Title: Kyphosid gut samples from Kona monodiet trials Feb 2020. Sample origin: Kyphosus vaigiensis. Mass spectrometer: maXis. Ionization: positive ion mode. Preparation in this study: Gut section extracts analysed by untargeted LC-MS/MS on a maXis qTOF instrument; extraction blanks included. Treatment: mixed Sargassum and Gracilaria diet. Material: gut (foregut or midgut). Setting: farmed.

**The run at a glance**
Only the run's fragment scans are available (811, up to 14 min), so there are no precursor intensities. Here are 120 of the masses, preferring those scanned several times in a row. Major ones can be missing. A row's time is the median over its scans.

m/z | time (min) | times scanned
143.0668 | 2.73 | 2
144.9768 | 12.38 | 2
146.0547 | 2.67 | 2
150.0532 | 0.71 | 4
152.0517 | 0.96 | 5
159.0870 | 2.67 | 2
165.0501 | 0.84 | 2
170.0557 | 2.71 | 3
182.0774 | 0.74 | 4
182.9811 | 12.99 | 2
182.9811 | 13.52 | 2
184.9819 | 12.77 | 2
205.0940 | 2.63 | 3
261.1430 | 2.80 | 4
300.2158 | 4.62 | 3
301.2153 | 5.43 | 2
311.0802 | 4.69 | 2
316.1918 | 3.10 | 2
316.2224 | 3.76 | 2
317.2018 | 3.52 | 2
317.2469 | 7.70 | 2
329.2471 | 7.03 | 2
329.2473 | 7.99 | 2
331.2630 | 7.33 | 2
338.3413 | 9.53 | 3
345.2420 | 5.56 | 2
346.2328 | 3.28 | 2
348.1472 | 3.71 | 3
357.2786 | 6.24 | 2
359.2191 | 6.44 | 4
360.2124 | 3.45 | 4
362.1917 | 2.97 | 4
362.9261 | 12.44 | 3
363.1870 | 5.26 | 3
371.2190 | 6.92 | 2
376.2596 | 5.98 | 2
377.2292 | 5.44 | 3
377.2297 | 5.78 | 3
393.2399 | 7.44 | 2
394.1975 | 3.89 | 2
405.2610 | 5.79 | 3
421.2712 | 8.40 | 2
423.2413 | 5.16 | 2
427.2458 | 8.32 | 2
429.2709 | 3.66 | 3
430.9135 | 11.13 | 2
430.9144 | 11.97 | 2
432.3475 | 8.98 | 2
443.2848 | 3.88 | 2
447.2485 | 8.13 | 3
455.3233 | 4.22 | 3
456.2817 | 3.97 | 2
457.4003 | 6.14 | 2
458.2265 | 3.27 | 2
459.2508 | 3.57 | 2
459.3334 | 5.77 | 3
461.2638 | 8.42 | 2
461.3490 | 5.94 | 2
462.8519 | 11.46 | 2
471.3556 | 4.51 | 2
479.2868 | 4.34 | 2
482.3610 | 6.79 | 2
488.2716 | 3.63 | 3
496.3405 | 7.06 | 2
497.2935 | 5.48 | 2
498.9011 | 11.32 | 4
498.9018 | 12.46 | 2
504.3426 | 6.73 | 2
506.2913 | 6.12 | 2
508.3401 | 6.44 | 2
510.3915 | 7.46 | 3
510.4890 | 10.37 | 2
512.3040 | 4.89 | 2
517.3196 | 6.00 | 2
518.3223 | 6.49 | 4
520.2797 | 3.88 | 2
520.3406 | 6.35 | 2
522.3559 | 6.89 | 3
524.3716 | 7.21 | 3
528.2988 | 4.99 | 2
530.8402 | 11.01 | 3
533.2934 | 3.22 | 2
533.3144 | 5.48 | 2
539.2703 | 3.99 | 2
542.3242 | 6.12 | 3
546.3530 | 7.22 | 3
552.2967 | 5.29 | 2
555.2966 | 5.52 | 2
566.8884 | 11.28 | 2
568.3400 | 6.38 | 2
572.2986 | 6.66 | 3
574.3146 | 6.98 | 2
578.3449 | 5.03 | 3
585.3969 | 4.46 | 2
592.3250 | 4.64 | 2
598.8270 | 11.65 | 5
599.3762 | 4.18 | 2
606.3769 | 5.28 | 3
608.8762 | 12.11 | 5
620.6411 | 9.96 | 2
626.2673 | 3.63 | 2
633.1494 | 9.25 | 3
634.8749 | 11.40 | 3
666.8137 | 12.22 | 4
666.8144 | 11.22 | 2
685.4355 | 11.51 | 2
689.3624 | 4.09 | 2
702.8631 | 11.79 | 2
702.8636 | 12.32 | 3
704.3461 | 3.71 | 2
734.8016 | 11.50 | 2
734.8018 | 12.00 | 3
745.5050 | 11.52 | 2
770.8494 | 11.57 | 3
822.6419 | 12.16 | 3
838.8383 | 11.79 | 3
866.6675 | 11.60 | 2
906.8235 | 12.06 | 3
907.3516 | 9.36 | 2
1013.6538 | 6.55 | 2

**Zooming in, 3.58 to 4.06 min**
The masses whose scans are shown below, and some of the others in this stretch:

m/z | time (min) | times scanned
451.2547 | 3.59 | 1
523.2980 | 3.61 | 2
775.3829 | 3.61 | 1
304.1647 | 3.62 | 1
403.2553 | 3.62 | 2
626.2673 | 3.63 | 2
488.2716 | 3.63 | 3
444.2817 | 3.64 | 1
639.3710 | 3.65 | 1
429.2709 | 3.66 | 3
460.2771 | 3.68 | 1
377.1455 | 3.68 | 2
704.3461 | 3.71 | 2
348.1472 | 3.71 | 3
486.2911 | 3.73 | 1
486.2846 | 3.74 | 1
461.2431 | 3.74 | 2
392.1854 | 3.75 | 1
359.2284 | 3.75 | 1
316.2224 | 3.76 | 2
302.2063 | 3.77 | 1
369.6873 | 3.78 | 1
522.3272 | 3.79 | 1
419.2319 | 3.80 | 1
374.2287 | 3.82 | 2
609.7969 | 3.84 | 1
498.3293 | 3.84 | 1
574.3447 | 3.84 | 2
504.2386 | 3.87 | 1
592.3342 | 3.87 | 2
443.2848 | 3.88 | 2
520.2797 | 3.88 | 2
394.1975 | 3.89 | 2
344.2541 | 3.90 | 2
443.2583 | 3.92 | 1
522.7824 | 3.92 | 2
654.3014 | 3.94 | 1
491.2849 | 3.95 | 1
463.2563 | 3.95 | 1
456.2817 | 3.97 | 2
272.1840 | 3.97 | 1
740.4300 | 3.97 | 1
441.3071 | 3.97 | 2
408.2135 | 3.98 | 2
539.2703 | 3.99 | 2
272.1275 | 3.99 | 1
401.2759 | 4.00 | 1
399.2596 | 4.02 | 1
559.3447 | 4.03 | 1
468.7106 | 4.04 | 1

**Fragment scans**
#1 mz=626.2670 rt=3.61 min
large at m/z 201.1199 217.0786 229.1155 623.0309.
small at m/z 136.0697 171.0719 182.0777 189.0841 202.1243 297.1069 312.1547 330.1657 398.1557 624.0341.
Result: Fragments: 229.1155 C5H17N4O6+, 182.0777 C4H12N3O5+. The ion is C27H40N5O12+. Much of the strong signal is not assigned to this ion.

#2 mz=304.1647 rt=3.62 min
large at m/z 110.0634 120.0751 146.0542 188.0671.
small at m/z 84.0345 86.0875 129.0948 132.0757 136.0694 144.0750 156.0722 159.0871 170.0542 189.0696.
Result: The ion is C16H22N3O3+. A better scan would help confirm this. Much of the strong signal is not assigned to this ion.

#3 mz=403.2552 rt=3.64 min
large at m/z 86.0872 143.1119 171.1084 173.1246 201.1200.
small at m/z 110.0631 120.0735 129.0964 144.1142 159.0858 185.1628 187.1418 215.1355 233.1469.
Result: Tentative composition C18H35N4O6+. A better scan would help confirm this. Much of the strong signal is not assigned to this ion.

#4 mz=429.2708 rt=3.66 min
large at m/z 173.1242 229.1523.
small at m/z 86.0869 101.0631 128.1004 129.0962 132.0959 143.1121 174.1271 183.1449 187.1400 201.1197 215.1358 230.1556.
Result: Tentative composition C20H37N4O6+. A better scan would help confirm this. Much of the strong signal is not assigned to this ion.

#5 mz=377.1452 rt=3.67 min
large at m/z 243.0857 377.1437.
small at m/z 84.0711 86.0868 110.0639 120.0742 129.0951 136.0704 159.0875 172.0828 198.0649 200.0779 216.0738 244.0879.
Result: Tentatively Riboflavin, Cc1cc2nc3c(=O)[nH]c(=O)nc-3n(CC(O)C(O)C(O)CO)c2cc1C (C17H20N4O6, [M+H]+). Confidence 0.56. Class: Pteridines and derivatives. A better scan would help confirm this.
Candidates for C17H20N4O6 [M+H]+, with the chance of each:
  Riboflavin, Cc1cc2nc3c(=O)[nH]c(=O)nc-3n(CC(O)C(O)C(O)CO)c2cc1C 56%
  Cc1cc2nc3[nH]c(=O)n(CC(O)C(O)C(O)CO)c(=O)c3nc2cc1C 8%
  Cc1cc2nc(-c3nnco3)c(=O)n(CC(O)C(O)C(O)CO)c2cc1C 7%
  Cc1cccc2c1nc1c(=O)n(C)c(=O)nc-1n2CC(O)C(O)C(O)CO 6%
  something else 23%

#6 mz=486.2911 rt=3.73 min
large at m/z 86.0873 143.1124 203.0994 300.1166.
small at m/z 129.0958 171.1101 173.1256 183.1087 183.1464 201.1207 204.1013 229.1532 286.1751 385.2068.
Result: Tentative composition C22H40N5O7+. A better scan would help confirm this.

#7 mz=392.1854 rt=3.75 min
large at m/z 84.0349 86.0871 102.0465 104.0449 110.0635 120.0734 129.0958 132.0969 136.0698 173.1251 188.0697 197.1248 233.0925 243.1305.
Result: Tentative composition C16H30N3O6S+. A better scan would help confirm this.

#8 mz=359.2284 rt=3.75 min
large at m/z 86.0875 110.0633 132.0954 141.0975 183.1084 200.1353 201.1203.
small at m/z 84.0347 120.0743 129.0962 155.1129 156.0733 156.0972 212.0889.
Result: The ion is C16H31N4O5+. A better scan would help confirm this.

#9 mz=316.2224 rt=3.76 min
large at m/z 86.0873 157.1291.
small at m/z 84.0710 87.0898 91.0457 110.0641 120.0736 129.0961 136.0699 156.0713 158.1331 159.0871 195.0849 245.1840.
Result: Tentative composition C15H30N3O4+. A better scan would help confirm this. Much of the strong signal is not assigned to this ion.

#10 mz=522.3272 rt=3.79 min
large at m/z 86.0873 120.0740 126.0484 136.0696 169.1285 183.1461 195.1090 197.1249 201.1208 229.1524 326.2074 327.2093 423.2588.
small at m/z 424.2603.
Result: Tentative composition C26H44N5O6+. A better scan would help confirm this. Confidence 0.55.

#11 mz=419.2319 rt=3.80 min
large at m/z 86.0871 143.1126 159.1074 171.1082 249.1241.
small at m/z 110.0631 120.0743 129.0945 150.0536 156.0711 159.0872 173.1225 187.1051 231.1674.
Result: Tentative composition C18H35N4O5S+. A better scan would help confirm this.

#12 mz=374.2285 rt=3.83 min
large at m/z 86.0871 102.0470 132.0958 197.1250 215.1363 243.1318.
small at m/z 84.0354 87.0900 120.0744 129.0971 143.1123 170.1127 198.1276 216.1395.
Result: Tentative composition C17H32N3O6+. A better scan would help confirm this. Much of the strong signal is not assigned to this ion.

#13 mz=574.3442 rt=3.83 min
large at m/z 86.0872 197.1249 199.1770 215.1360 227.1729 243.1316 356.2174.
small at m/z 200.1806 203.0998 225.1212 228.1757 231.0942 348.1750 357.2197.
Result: C26H48N5O9+; most likely C26H47N5O9 as [M+H]+. No structure assigned.

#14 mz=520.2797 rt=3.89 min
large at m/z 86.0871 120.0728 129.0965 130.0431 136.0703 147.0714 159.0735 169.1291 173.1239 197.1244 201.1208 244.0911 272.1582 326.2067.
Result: C22H42N5O7S+; most likely C22H41N5O7S as [M+H]+. No structure assigned. A better scan would help confirm this. Confidence 0.75.

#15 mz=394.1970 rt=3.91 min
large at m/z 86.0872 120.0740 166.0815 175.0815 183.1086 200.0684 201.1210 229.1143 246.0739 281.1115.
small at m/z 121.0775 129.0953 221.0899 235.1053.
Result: Tentative composition C19H28N3O6+. A better scan would help confirm this. Much of the strong signal is not assigned to this ion.

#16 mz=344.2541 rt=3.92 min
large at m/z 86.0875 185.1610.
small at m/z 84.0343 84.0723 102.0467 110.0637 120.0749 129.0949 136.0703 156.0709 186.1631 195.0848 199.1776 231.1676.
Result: The ion is C17H34N3O4+. A better scan would help confirm this. Much of the strong signal is not assigned to this ion.

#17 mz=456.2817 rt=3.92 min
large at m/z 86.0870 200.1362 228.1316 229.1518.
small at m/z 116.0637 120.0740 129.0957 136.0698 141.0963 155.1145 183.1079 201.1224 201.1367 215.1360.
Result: The ion is C21H38N5O6+. A better scan would help confirm this. Much of the strong signal is not assigned to this ion.

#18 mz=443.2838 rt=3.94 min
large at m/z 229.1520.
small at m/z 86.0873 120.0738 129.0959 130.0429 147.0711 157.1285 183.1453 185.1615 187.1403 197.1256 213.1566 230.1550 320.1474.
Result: Tentative composition C21H39N4O6+. Much of the strong signal is not assigned to this ion.

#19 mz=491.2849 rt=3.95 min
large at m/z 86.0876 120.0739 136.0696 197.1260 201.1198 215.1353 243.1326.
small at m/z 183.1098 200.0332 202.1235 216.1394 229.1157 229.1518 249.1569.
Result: Tentative composition C25H39N4O6+. A better scan would help confirm this. Much of the strong signal is not assigned to this ion.

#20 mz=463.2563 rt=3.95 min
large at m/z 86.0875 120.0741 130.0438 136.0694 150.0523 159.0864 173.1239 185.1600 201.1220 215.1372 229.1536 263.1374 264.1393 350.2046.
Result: Tentative composition C23H35N4O6+. A better scan would help confirm this.

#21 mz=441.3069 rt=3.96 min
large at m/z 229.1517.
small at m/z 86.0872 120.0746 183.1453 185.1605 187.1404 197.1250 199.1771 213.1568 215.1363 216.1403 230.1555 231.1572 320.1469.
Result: The ion is C22H41N4O5+. A better scan would help confirm this. Much of the strong signal is not assigned to this ion.

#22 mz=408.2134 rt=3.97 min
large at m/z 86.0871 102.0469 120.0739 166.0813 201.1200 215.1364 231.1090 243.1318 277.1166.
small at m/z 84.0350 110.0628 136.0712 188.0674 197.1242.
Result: The ion is C20H30N3O6+. A better scan would help confirm this. Much of the strong signal is not assigned to this ion.

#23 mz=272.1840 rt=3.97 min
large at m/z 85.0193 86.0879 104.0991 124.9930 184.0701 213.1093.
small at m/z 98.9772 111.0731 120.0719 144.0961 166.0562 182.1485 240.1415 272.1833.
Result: Neutral losses: C3H9N to 213.1093.

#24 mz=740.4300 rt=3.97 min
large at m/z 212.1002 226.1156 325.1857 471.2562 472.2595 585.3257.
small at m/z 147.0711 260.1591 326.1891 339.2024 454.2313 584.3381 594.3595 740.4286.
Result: C33H58N9O10+; most likely C33H57N9O10 as [M+H]+. No structure assigned. Confidence 0.83.

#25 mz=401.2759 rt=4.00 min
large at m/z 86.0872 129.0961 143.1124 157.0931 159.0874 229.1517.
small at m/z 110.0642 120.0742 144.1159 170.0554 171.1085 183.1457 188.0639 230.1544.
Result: Tentative composition C19H37N4O5+. A better scan would help confirm this. Much of the strong signal is not assigned to this ion.

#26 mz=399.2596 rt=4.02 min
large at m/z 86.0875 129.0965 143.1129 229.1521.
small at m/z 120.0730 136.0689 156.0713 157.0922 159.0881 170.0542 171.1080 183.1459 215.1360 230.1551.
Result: Tentative composition C19H35N4O5+. A better scan would help confirm this.

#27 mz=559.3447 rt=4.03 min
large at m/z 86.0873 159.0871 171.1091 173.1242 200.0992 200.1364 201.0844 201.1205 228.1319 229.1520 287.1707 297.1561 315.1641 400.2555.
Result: C25H47N6O8+; most likely C25H46N6O8 as [M+H]+. No structure assigned. Confidence 0.88. Class: Carboxylic acids and derivatives. A better scan would help confirm this.

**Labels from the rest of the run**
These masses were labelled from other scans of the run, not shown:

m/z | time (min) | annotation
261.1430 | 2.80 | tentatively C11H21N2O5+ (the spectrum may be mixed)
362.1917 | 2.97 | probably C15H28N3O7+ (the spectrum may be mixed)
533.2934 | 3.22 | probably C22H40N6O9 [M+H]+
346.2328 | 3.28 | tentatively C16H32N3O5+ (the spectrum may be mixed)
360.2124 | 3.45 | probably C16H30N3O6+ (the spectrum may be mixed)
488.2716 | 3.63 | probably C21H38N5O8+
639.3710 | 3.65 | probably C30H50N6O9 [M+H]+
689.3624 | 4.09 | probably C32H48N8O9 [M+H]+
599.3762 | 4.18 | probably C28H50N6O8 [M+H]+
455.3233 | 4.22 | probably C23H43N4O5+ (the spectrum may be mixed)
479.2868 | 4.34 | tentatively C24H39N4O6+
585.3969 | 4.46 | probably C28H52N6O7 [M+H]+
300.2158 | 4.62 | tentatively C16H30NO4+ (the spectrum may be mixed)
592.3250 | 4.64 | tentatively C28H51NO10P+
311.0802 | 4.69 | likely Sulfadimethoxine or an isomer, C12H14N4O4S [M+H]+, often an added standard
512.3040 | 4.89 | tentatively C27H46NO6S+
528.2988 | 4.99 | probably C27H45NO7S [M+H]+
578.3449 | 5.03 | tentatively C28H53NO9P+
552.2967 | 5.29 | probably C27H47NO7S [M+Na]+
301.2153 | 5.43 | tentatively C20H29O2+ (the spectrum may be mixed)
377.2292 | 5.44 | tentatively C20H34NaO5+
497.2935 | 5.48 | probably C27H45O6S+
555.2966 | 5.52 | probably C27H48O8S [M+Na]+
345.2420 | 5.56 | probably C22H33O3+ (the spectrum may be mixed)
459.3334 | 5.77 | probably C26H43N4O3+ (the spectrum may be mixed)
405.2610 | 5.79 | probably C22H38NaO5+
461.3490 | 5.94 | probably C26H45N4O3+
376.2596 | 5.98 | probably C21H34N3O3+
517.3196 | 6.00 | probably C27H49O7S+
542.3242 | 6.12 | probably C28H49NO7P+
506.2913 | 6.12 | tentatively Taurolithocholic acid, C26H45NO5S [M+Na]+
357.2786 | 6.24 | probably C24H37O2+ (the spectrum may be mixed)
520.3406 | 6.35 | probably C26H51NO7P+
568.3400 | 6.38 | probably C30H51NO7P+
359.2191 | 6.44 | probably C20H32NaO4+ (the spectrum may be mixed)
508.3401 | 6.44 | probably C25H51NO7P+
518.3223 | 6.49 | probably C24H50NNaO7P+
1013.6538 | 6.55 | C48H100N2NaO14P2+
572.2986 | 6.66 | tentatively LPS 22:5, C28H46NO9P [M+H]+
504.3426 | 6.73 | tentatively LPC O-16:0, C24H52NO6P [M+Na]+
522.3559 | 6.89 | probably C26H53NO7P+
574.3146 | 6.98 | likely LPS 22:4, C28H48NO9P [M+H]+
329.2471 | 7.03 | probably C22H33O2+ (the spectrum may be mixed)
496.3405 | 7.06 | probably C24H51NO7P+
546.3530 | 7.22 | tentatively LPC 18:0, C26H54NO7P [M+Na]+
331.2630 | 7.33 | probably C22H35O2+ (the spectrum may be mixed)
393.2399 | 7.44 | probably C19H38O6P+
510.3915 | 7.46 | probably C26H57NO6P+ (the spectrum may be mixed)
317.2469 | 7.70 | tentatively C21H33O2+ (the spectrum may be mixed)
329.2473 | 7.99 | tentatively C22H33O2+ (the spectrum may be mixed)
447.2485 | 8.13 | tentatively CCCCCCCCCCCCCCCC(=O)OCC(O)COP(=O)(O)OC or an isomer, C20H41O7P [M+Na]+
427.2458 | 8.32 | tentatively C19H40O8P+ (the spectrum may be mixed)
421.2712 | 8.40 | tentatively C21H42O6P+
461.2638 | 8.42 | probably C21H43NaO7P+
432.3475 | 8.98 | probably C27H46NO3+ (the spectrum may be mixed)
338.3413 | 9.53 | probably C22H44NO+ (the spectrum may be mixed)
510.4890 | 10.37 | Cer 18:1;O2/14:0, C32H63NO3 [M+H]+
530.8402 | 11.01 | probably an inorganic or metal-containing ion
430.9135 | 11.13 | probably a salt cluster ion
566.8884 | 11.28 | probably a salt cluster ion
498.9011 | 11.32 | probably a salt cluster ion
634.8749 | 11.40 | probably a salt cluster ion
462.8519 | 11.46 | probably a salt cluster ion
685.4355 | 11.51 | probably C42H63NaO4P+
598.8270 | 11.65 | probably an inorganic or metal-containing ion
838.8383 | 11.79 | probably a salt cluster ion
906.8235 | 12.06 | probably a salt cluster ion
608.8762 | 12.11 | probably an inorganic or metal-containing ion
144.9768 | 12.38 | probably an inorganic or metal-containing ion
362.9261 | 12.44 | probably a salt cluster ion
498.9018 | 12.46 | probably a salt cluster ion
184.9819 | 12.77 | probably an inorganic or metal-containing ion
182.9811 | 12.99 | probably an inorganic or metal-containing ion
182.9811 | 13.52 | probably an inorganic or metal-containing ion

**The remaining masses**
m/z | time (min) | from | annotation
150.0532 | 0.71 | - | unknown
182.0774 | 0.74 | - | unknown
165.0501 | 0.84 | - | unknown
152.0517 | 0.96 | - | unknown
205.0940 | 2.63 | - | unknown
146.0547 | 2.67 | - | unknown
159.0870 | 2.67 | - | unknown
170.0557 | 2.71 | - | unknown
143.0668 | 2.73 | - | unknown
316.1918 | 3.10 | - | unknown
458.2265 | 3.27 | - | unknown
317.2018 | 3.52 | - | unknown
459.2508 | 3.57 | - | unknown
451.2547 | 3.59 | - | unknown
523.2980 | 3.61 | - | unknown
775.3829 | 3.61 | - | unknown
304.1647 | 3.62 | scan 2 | probably C16H22N3O3+ (the spectrum may be mixed)
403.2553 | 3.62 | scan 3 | tentatively C18H35N4O6+ (the spectrum may be mixed)
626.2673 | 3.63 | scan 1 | probably C27H40N5O12+ (the spectrum may be mixed)
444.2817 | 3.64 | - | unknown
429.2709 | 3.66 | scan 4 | tentatively C20H37N4O6+ (the spectrum may be mixed)
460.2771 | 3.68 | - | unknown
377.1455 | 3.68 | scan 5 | tentatively Riboflavin, C17H20N4O6 [M+H]+
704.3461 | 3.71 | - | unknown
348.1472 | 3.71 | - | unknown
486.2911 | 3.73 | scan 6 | tentatively C22H40N5O7+
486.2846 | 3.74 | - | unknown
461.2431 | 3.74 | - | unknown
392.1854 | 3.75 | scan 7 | tentatively C16H30N3O6S+
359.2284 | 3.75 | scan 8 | probably C16H31N4O5+
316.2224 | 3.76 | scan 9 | tentatively C15H30N3O4+ (the spectrum may be mixed)
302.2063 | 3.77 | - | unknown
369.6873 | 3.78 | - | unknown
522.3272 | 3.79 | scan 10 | tentatively C26H44N5O6+
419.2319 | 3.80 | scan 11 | tentatively C18H35N4O5S+
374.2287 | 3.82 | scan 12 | tentatively C17H32N3O6+ (the spectrum may be mixed)
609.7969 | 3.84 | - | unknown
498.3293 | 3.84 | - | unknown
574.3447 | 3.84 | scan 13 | probably C26H47N5O9 [M+H]+
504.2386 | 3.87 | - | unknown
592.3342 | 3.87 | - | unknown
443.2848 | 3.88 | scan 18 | tentatively C21H39N4O6+ (the spectrum may be mixed)
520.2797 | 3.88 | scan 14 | probably C22H41N5O7S [M+H]+
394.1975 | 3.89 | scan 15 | tentatively C19H28N3O6+ (the spectrum may be mixed)
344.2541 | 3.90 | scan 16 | probably C17H34N3O4+ (the spectrum may be mixed)
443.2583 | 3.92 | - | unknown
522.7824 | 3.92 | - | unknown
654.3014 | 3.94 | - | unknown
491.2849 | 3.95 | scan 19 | tentatively C25H39N4O6+ (the spectrum may be mixed)
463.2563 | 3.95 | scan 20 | tentatively C23H35N4O6+
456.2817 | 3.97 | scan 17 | probably C21H38N5O6+ (the spectrum may be mixed)
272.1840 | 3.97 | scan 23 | unknown
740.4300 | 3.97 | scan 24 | probably C33H57N9O10 [M+H]+
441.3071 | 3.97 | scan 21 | probably C22H41N4O5+ (the spectrum may be mixed)
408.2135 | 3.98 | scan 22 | probably C20H30N3O6+ (the spectrum may be mixed)
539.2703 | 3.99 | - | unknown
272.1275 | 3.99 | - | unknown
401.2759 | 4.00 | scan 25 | tentatively C19H37N4O5+ (the spectrum may be mixed)
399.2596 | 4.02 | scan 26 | tentatively C19H35N4O5+
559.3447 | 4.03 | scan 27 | probably C25H46N6O8 [M+H]+
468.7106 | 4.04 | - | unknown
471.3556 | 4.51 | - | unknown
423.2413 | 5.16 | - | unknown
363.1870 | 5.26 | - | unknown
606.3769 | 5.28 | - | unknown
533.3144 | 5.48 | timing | probably [M+H]+ of the molecule that gives 555.2966 (C27H48O8S)
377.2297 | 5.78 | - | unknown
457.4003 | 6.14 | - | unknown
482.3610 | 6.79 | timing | probably [M+H]+ of the molecule that gives 504.3426 (tentatively LPC O-16:0)
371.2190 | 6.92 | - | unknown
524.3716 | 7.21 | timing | probably [M+H]+ of the molecule that gives 546.3530 (tentatively LPC 18:0)
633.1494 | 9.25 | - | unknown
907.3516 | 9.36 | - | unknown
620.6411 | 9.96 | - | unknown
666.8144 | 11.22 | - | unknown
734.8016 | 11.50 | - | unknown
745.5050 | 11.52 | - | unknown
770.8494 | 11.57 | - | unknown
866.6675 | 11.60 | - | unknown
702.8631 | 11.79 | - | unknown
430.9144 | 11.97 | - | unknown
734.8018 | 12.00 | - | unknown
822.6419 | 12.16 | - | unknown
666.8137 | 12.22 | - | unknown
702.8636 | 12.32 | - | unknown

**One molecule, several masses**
- At 5.52 min, 2 masses probably come from one molecule, C27H48O8S: 555.2966 [M+Na]+ and 533.3144 [M+H]+.
- At 6.73 min, 2 masses probably come from one molecule, tentatively LPC O-16:0 (C24H52NO6P): 504.3426 [M+Na]+ and 482.3610 [M+H]+.
- At 7.22 min, 2 masses probably come from one molecule, tentatively LPC 18:0 (C26H54NO7P): 546.3530 [M+Na]+ and 524.3716 [M+H]+.